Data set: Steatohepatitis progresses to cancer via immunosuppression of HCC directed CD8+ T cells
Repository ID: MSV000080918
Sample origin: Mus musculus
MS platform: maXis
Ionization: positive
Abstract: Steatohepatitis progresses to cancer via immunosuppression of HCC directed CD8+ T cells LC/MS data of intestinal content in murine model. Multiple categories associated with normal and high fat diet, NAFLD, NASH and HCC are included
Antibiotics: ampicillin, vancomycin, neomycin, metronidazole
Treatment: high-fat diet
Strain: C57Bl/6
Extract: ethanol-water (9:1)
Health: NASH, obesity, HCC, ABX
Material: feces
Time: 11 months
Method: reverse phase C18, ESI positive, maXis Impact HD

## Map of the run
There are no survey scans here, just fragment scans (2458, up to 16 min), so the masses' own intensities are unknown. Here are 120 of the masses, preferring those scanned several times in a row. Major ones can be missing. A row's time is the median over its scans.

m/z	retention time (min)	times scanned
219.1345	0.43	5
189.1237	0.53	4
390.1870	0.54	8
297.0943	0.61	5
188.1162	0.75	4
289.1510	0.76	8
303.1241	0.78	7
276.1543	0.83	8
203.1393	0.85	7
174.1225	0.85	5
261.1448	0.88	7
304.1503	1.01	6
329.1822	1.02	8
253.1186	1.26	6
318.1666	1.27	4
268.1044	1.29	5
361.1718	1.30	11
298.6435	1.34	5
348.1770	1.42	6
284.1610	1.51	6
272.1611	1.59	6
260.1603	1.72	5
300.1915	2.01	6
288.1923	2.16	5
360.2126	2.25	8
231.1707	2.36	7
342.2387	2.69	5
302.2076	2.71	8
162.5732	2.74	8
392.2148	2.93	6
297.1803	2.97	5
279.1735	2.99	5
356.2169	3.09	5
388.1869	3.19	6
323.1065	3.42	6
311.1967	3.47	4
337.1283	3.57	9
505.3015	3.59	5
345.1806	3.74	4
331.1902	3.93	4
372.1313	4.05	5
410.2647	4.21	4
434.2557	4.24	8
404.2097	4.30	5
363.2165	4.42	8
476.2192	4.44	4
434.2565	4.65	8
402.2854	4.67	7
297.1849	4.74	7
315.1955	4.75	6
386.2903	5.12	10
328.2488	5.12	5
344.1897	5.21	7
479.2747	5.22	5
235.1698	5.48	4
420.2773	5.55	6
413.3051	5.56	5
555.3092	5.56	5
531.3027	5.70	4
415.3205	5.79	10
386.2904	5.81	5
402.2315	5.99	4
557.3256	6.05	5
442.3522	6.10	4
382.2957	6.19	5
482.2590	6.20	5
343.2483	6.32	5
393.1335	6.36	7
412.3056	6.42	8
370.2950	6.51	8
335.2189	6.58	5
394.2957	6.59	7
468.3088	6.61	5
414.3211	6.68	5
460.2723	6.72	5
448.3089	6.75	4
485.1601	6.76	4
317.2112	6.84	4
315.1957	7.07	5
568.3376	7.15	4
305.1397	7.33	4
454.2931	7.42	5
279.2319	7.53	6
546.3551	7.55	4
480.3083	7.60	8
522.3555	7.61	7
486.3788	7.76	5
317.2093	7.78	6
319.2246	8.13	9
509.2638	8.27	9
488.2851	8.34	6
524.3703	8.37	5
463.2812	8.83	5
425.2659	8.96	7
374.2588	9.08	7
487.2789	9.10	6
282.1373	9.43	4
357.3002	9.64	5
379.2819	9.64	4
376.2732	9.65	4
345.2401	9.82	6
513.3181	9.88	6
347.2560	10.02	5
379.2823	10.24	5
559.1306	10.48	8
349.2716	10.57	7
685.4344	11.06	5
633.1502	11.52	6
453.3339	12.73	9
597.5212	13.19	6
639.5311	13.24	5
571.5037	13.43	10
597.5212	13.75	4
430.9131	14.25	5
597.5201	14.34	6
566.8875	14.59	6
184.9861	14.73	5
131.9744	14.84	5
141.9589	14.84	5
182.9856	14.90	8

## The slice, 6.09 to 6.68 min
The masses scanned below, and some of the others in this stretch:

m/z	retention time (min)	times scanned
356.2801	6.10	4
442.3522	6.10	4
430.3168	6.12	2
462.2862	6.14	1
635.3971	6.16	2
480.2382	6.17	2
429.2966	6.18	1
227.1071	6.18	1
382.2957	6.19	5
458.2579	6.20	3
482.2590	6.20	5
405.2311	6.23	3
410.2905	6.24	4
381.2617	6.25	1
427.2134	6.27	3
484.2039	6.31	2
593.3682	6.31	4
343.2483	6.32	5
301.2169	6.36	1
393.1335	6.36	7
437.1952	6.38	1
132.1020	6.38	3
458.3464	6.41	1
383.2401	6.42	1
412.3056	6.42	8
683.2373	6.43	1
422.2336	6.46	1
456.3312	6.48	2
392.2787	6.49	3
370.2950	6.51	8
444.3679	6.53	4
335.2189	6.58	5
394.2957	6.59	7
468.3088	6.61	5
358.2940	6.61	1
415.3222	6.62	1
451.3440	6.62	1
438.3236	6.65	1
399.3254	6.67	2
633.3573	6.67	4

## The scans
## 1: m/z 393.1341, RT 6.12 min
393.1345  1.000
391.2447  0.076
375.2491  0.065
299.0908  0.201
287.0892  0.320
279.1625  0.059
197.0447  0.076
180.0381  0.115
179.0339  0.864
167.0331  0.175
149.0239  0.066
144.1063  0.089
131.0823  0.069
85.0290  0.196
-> Likely formula C23H20O6 ([M+H]+, ion C23H21O6+). Class: Diarylheptanoids.
Peak formulas, by exact mass: 85.0290: C4H5O2+; 149.0239: C8H5O3+; 167.0331: C8H7O4+; 179.0339: C9H7O4+; 197.0447: C9H9O5+ loss of C14H12O; 287.0892: C16H15O5+ loss of C7H6O; 299.0908: C17H15O5+ loss of C6H6O; 393.1345: precursor
Ranked candidates for C23H20O6 [M+H]+: COc1cc(O)c(Cc2ccccc2O)c(O)c1C(=O)C=Cc1ccc(O)cc1, p=37%; COc1cc(O)c(Cc2cccc(O)c2O)c(O)c1C(=O)C=Cc1ccccc1, p=9%; Methylphelligrin B, COc1cc(O)c2c(c1Cc1ccccc1O)OC(c1ccc(O)cc1)CC2=O, p=8%; COc1cc(O)c(Cc2c(O)cccc2O)c(O)c1C(=O)C=Cc1ccccc1, p=6%; COc1cc(O)c(C(=O)C=Cc2ccccc2)c(O)c1Cc1cccc(O)c1O, p=3%; other, p=37%

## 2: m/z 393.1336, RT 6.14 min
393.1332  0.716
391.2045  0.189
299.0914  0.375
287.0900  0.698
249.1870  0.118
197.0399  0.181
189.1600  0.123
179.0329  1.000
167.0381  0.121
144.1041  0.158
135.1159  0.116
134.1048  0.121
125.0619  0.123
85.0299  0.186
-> Likely formula C23H20O6 ([M+H]+, ion C23H21O6+). Class: Diarylheptanoids.
Peak formulas, by exact mass: 85.0299: C4H5O2+; 179.0329: C9H7O4+; 287.0900: C16H15O5+ loss of C7H6O; 299.0914: C17H15O5+ loss of C6H6O; 393.1332: precursor
Ranked candidates for C23H20O6 [M+H]+: COc1cc(O)c(Cc2ccccc2O)c(O)c1C(=O)C=Cc1ccc(O)cc1, p=29%; COc1cc(O)c(Cc2cccc(O)c2O)c(O)c1C(=O)C=Cc1ccccc1, p=8%; COc1cc(O)c(Cc2c(O)cccc2O)c(O)c1C(=O)C=Cc1ccccc1, p=5%; other, p=58%

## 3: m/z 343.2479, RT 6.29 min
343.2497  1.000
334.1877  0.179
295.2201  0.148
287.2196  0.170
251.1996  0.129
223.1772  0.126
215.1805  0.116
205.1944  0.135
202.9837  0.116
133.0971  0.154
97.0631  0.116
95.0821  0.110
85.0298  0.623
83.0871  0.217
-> Small ions: 85.0298 C4H5O2+, 83.0871 C6H11+. Formula: undetermined. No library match.

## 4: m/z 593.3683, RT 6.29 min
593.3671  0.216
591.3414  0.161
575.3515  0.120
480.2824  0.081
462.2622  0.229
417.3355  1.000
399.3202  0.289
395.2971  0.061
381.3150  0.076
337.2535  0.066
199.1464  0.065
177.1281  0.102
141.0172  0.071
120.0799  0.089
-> Ion formula probably C33H53O9+. A better scan would help confirm this.
Peak formulas, by exact mass: 141.0172: C6H5O4+; 177.1281: C12H17O+; 199.1464: C15H19+; 337.2535: C24H33O+; 381.3150: C27H41O+; 417.3355: C27H45O3+ loss of C6H8O6; 593.3671: precursor

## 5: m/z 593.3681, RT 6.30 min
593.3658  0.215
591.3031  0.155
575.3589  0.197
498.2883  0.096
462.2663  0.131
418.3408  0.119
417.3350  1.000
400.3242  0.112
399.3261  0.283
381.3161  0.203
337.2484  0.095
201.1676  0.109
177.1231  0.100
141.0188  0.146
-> Ion formula probably C33H53O9+. A better scan would help confirm this.
Peak formulas, by exact mass: 141.0188: C6H5O4+; 381.3161: C27H41O+; 399.3261: C27H43O2+ loss of C6H10O7; 417.3350: C27H45O3+ loss of C6H8O6; 575.3589: C33H51O8+ loss of H2O; 593.3658: precursor

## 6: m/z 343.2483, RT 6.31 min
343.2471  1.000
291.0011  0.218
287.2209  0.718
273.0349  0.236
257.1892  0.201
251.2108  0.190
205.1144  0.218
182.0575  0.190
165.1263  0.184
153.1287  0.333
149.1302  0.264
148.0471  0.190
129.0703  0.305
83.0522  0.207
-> Formula: undetermined. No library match.

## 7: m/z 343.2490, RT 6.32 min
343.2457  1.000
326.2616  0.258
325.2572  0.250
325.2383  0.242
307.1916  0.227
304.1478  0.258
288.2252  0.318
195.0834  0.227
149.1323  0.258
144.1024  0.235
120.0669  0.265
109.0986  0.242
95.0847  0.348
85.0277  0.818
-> Mass differences fit H2O to 325.2383. Formula: undetermined. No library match.

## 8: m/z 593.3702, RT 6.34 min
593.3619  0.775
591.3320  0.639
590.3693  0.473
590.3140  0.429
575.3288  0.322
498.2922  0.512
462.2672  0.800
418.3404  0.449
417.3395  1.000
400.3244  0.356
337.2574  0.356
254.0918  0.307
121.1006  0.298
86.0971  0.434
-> Mass differences fit C6H8O6 to 417.3395. Small ions: 86.0971 C5H12N+. Commonly read as 86.0971 (leucine or isoleucine immonium), though other structures fit. Formula: undetermined. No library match.

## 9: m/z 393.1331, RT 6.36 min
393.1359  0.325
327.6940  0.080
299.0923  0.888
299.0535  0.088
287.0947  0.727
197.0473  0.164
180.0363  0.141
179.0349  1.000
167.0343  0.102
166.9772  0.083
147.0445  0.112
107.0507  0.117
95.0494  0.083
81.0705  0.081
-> Likely formula C23H20O6 ([M+H]+, ion C23H21O6+). Class: Diarylheptanoids.
Peak formulas, by exact mass: 81.0705: C6H9+; 95.0494: C6H7O+; 107.0507: C7H7O+; 147.0445: C9H7O2+; 167.0343: C8H7O4+; 179.0349: C9H7O4+; 287.0947: C16H15O5+ loss of C7H6O; 299.0535: C16H11O6+ loss of C7H10; 299.0923: C17H15O5+ loss of C6H6O; 393.1359: precursor
Ranked candidates for C23H20O6 [M+H]+: COc1cc(O)c(Cc2ccccc2O)c(O)c1C(=O)C=Cc1ccc(O)cc1, p=17%; methylphelligrin A, COc1cc2c(c(O)c1Cc1ccccc1O)C(=O)CC(c1ccc(O)cc1)O2, p=14%; Methylphelligrin B, COc1cc(O)c2c(c1Cc1ccccc1O)OC(c1ccc(O)cc1)CC2=O, p=11%; COc1cc(O)c(Cc2ccccc2O)c2c1C(=O)CC(c1ccc(O)cc1)O2 (in silico), p=10%; other, p=48%

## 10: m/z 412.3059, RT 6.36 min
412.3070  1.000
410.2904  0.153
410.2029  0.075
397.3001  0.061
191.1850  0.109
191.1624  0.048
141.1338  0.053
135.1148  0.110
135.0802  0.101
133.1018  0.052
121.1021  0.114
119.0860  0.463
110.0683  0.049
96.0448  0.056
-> Ion formula probably C23H42NO5+.
Peak formulas, by exact mass: 96.0448: C5H6NO+; 119.0860: C9H11+; 121.1021: C9H13+; 133.1018: C10H13+; 135.0802: C9H11O+; 412.3070: precursor

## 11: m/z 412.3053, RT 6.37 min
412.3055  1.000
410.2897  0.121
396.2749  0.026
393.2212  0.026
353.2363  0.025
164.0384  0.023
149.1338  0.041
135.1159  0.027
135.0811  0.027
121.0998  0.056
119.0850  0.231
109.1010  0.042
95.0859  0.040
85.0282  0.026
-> Ion formula probably C23H42NO5+.
Peak formulas, by exact mass: 85.0282: C4H5O2+; 95.0859: C7H11+; 109.1010: C8H13+; 119.0850: C9H11+; 121.0998: C9H13+; 135.0811: C9H11O+; 135.1159: C10H15+; 149.1338: C11H17+; 353.2363: C20H33O5+ loss of C3H9N; 396.2749: C22H38NO5+ loss of CH4; 412.3055: precursor

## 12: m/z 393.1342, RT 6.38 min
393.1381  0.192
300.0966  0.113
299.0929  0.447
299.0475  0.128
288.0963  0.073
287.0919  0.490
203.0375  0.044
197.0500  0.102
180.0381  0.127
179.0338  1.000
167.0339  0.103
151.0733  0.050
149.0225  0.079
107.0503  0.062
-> Likely formula C23H20O6 ([M+H]+, ion C23H21O6+). Class: Diarylheptanoids.
Peak formulas, by exact mass: 107.0503: C7H7O+; 149.0225: C8H5O3+; 167.0339: C8H7O4+; 179.0338: C9H7O4+; 287.0919: C16H15O5+ loss of C7H6O; 299.0929: C17H15O5+ loss of C6H6O; 393.1381: precursor
Ranked candidates for C23H20O6 [M+H]+: COc1cc(O)c(Cc2ccccc2O)c(O)c1C(=O)C=Cc1ccc(O)cc1, p=17%; methylphelligrin A, COc1cc2c(c(O)c1Cc1ccccc1O)C(=O)CC(c1ccc(O)cc1)O2, p=14%; Methylphelligrin B, COc1cc(O)c2c(c1Cc1ccccc1O)OC(c1ccc(O)cc1)CC2=O, p=11%; COc1cc(O)c(Cc2ccccc2O)c2c1C(=O)CC(c1ccc(O)cc1)O2 (in silico), p=10%; other, p=48%

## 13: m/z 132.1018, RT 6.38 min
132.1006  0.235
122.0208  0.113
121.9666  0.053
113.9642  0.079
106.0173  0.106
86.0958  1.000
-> [M+H]+ of C6H13NO2; a weak lead is Leucine, CC(C)CC(N)C(=O)O or something close to it. Class: Carboxylic acids and derivatives.
Peak formulas, by exact mass: 86.0958: C5H12N+ loss of CH2O2; 132.1006: precursor

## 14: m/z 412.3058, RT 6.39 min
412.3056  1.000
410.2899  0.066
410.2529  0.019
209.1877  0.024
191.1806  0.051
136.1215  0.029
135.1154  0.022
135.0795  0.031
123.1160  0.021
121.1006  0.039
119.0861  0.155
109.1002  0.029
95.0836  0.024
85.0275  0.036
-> Ion formula probably C23H42NO5+.
Peak formulas, by exact mass: 85.0275: C4H5O2+; 109.1002: C8H13+; 119.0861: C9H11+; 121.1006: C9H13+; 123.1160: C9H15+; 135.0795: C9H11O+; 135.1154: C10H15+; 191.1806: C14H23+; 412.3056: precursor

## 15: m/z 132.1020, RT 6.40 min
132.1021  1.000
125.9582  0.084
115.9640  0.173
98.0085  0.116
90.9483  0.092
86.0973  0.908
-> Likely formula C6H13NO2 ([M+H]+, ion C6H14NO2+). Class: Carboxylic acids and derivatives.
Peak formulas, by exact mass: 86.0973: C5H12N+ loss of CH2O2; 132.1021: precursor

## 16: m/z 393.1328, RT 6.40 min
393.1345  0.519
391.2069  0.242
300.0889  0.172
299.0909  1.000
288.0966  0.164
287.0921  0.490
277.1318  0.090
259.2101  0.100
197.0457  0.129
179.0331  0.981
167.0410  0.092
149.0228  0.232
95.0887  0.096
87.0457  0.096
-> Likely formula C23H20O6 ([M+H]+, ion C23H21O6+).
Peak formulas, by exact mass: 87.0457: C4H7O2+; 149.0228: C8H5O3+; 179.0331: C9H7O4+; 197.0457: C9H9O5+ loss of C14H12O; 287.0921: C16H15O5+ loss of C7H6O; 299.0909: C17H15O5+ loss of C6H6O; 393.1345: precursor
Ranked candidates for C23H20O6 [M+H]+: COc1cc(O)c(Cc2ccccc2O)c(O)c1C(=O)C=Cc1ccc(O)cc1, p=38%; COc1cc(O)c(Cc2cccc(O)c2O)c(O)c1C(=O)C=Cc1ccccc1, p=6%; other, p=56%

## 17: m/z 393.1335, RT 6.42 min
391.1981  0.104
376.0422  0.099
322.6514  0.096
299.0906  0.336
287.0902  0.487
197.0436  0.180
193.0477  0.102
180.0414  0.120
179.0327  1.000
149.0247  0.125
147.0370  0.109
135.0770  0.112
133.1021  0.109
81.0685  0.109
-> Ion formula probably C23H21O6+.
Peak formulas, by exact mass: 81.0685: C6H9+; 133.1021: C10H13+; 149.0247: C8H5O3+; 179.0327: C9H7O4+; 197.0436: C9H9O5+ loss of C14H12O; 287.0902: C16H15O5+ loss of C7H6O; 299.0906: C17H15O5+ loss of C6H6O
Ranked candidates for C23H20O6 [M+H]+: COc1cc(O)c(Cc2ccccc2O)c(O)c1C(=O)C=Cc1ccc(O)cc1, p=15%; Methylphelligrin B, COc1cc(O)c2c(c1Cc1ccccc1O)OC(c1ccc(O)cc1)CC2=O, p=3%; other, p=82%

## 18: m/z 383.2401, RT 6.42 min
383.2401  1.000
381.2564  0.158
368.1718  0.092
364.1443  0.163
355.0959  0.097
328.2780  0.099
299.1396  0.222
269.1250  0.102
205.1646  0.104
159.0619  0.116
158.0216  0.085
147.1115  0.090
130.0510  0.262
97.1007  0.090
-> Small ions: 147.1115 C6H15N2O2+, 97.1007 C7H13+. Formula: undetermined. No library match.

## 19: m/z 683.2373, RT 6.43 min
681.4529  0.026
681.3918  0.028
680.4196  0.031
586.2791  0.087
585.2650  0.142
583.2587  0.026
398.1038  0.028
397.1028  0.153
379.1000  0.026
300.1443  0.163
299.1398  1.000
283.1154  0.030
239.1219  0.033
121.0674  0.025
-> Ion formula probably C33H39N4O10S+.
Ranked candidates for C33H38N4O10S [M+H]+: C=CC1=C(C)C(=Cc2[nH]c(Cc3[nH]c(C=C4NC(=O)C(C)=C4CCOS(=O)(=O)O)c(C)c3CCC(=O)O)c(CCC(=O)O)c2C)NC1=O (in silico), p=7%; C=CC1=C(C)C(=O)NC1=Cc1[nH]c(Cc2[nH]c(C=C3NC(=O)C(CCOS(=O)(=O)O)=C3C)c(C)c2CCC(=O)O)c(CCC(=O)O)c1C (in silico), p=4%; other, p=89%

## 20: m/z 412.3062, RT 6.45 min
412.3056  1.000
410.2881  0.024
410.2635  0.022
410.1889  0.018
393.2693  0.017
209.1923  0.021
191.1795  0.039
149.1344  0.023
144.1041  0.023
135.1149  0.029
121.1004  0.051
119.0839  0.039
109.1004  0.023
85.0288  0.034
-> Lipid: CAR 16:2;O (C23H41NO5, [M+H]+).
Peak formulas, by exact mass: 85.0288: C4H5O2+; 109.1004: C8H13+; 121.1004: C9H13+; 149.1344: C11H17+; 191.1795: C14H23+; 209.1923: C14H25O+; 412.3056: precursor

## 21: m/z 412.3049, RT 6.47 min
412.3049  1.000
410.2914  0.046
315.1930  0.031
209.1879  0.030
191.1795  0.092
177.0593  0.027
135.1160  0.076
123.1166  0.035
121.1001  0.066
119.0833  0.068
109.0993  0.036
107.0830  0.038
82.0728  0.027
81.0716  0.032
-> Ion formula probably C23H42NO5+.

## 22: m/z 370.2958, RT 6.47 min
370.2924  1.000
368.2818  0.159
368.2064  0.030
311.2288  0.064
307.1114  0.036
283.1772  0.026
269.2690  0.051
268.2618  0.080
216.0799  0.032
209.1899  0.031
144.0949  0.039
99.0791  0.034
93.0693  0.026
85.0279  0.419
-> Ion formula probably C21H40NO4+.
Peak formulas, by exact mass: 85.0279: C4H5O2+; 93.0693: C7H9+; 99.0791: C6H11O+; 209.1899: C14H25O+ loss of C7H15NO3; 268.2618: C17H34NO+ loss of C4H6O3; 370.2924: precursor

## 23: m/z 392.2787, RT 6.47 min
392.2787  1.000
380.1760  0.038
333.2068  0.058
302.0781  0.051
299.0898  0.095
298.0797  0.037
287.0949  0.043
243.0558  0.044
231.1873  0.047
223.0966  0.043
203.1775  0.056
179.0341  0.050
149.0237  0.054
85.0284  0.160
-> Ion formula probably C23H38NO4+. A better scan would help confirm this.

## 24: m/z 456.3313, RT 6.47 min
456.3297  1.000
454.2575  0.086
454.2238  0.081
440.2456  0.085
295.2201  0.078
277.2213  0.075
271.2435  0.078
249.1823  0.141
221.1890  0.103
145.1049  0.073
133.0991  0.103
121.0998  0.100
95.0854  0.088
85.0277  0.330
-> Level 3: CAR 18:2;O2 | C25H45NO6 | [M+H]+. The places of the oxygens and of any double bond are not determined.
Peak formulas, by exact mass: 85.0277: C4H5O2+; 95.0854: C7H11+; 121.0998: C9H13+; 221.1890: C15H25O+; 456.3297: precursor

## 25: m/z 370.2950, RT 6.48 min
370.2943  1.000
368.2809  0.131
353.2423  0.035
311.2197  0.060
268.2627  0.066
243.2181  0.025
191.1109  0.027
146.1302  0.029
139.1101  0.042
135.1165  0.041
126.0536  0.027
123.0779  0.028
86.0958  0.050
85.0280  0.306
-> [M+H]+ of CAR 14:1, C21H39NO4 (rule-based lipid annotation). Double-bond position and branching are not determined.
Peak formulas, by exact mass: 85.0280: C4H5O2+; 86.0958: C5H12N+; 126.0536: C6H8NO2+; 135.1165: C10H15+; 268.2627: C17H34NO+ loss of C4H6O3; 311.2197: C18H31O4+ loss of C3H9N; 370.2943: precursor

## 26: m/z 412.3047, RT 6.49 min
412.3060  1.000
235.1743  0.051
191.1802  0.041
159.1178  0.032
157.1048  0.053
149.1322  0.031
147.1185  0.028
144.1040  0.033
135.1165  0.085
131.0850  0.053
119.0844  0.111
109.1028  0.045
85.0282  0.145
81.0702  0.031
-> Level 3: CAR 16:2;O | C23H41NO5 | [M+H]+. Only the carbons, unsaturation and extra oxygens of the chain are known.
Peak formulas, by exact mass: 81.0702: C6H9+; 85.0282: C4H5O2+; 109.1028: C8H13+; 119.0844: C9H11+; 131.0850: C10H11+; 135.1165: C10H15+; 147.1185: C11H15+; 149.1322: C11H17+; 159.1178: C12H15+; 191.1802: C14H23+; 412.3060: precursor

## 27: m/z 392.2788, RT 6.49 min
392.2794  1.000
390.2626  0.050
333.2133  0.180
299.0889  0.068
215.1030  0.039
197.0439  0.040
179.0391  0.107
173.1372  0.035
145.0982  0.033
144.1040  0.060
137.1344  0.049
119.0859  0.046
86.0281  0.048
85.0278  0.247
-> Elutes with scan 25, and the two masses fit one molecule, C21H39NO4, as [M+H]+ there and [M+Na]+ here. Going by this scan only: Ion formula probably C23H38NO4+. A better scan would help confirm this.

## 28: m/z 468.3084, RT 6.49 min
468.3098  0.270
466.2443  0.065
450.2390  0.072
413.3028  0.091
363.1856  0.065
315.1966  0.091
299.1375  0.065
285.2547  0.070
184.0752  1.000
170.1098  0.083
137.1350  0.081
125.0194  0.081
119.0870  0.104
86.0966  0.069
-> Ion formula probably C22H47NO7P+. Class: Glycerophospholipids.
Peak formulas, by exact mass: 86.0966: C5H12N+; 119.0870: C9H11+; 315.1966: C13H32O6P+ loss of C9H15NO; 413.3028: C20H46O6P+ loss of C2HNO; 468.3098: precursor

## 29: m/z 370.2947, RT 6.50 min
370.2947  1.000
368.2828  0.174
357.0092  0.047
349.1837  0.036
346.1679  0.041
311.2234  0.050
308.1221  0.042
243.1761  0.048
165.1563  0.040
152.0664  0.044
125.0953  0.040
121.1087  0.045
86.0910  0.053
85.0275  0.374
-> Ion formula probably C21H40NO4+.

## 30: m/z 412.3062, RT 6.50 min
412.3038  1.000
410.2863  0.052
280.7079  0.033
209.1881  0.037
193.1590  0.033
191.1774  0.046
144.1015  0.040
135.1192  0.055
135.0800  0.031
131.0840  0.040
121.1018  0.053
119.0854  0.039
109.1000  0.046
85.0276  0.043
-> acylcarnitine; CAR 16:2;O; C23H41NO5; [M+H]+. Only the carbons, unsaturation and extra oxygens of the chain are known.
Peak formulas, by exact mass: 85.0276: C4H5O2+; 109.1000: C8H13+; 119.0854: C9H11+; 121.1018: C9H13+; 131.0840: C10H11+; 135.0800: C9H11O+; 144.1015: C7H14NO2+; 193.1590: C13H21O+; 412.3038: precursor

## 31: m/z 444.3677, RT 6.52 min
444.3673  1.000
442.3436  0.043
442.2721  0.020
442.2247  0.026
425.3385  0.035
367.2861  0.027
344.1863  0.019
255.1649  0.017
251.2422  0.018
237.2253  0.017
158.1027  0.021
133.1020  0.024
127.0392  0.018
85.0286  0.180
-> acylcarnitine; CAR 18:0;O; C25H49NO5; [M+H]+. Only the carbons, unsaturation and extra oxygens of the chain are known.
Peak formulas, by exact mass: 85.0286: C4H5O2+; 127.0392: C6H7O3+; 133.1020: C10H13+; 367.2861: C22H39O4+; 444.3673: precursor

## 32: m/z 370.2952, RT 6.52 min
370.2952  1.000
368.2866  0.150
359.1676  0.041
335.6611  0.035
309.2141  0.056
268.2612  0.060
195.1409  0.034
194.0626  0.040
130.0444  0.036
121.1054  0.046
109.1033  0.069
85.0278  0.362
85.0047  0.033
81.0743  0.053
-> Ion formula probably C21H40NO4+.

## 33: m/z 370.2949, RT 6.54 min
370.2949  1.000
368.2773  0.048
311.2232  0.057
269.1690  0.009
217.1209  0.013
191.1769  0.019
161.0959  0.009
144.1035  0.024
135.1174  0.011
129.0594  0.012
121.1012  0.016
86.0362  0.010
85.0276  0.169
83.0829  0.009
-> Lipid: CAR 14:1 (C21H39NO4, [M+H]+).
Peak formulas, by exact mass: 85.0276: C4H5O2+; 121.1012: C9H13+; 135.1174: C10H15+; 144.1035: C7H14NO2+; 161.0959: C11H13O+; 311.2232: C18H31O4+ loss of C3H9N; 370.2949: precursor

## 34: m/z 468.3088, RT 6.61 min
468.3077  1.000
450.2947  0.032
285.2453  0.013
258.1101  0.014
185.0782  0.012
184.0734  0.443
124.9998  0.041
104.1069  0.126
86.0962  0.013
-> [M+H]+ of LPC 14:0, C22H46NO7P (rule-based lipid annotation). Branching and the place of the chain on the backbone are not determined.
Peak formulas, by exact mass: 104.1069: C5H14NO+; 124.9998: C2H6O4P+; 184.0734: C5H15NO4P+; 450.2947: C22H45NO6P+ loss of H2O; 468.3077: precursor

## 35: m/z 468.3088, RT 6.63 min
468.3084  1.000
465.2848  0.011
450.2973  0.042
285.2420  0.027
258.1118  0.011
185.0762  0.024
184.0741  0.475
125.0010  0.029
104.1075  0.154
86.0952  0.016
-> Fragments are those of a lysophosphatidylcholine. Mass fits LPC 14:0, C22H46NO7P, as [M+H]+. Branching and the place of the chain on the backbone are not determined.
Peak formulas, by exact mass: 104.1075: C5H14NO+; 125.0010: C2H6O4P+; 285.2420: C17H33O3+ loss of C5H14NO4P; 450.2973: C22H45NO6P+ loss of H2O; 468.3084: precursor

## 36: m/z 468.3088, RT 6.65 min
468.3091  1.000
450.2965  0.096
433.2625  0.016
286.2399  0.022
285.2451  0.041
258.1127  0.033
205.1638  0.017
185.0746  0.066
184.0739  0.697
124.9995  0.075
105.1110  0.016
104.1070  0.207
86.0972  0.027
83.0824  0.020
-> Lipid: LPC 14:0 (C22H46NO7P, [M+H]+).
Peak formulas, by exact mass: 104.1070: C5H14NO+; 124.9995: C2H6O4P+; 184.0739: C5H15NO4P+; 258.1127: C8H21NO6P+; 285.2451: C17H33O3+ loss of C5H14NO4P; 450.2965: C22H45NO6P+ loss of H2O; 468.3091: precursor

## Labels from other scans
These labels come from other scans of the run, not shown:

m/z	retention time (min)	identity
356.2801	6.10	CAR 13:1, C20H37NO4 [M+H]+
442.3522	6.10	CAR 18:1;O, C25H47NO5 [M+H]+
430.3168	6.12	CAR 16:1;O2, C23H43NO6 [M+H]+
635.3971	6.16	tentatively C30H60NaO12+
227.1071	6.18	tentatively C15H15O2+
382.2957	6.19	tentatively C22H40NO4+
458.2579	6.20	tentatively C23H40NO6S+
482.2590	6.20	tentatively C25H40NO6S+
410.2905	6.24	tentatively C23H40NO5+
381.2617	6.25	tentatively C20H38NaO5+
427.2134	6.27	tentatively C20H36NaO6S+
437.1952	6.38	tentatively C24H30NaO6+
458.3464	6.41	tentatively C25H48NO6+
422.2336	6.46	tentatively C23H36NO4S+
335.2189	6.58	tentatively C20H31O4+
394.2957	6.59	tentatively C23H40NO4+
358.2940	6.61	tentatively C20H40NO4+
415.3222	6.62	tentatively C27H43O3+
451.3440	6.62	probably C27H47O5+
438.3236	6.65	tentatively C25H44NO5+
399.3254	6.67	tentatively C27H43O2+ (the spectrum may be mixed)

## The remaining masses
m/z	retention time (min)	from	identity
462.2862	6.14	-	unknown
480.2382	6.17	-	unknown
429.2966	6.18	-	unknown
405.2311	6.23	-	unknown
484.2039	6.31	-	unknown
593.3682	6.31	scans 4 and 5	tentatively C33H53O9+
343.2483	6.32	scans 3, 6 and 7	unknown
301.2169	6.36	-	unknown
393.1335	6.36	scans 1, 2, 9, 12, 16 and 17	probably C23H20O6 [M+H]+
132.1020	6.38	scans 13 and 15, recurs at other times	tentatively Leucine or an isomer, C6H13NO2 [M+H]+ (perhaps background, or a peak's tail)
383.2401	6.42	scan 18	unknown
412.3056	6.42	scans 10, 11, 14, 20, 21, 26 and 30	CAR 16:2;O, C23H41NO5 [M+H]+
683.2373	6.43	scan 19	tentatively C33H39N4O10S+
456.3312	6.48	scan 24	CAR 18:2;O2, C25H45NO6 [M+H]+
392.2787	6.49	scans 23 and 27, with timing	tentatively C23H38NO4+, though it may just be [M+Na]+ of the molecule that gives 370.2950 (CAR 14:1)
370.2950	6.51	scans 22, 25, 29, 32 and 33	CAR 14:1, C21H39NO4 [M+H]+
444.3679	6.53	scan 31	CAR 18:0;O, C25H49NO5 [M+H]+
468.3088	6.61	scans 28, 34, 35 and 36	LPC 14:0, C22H46NO7P [M+H]+
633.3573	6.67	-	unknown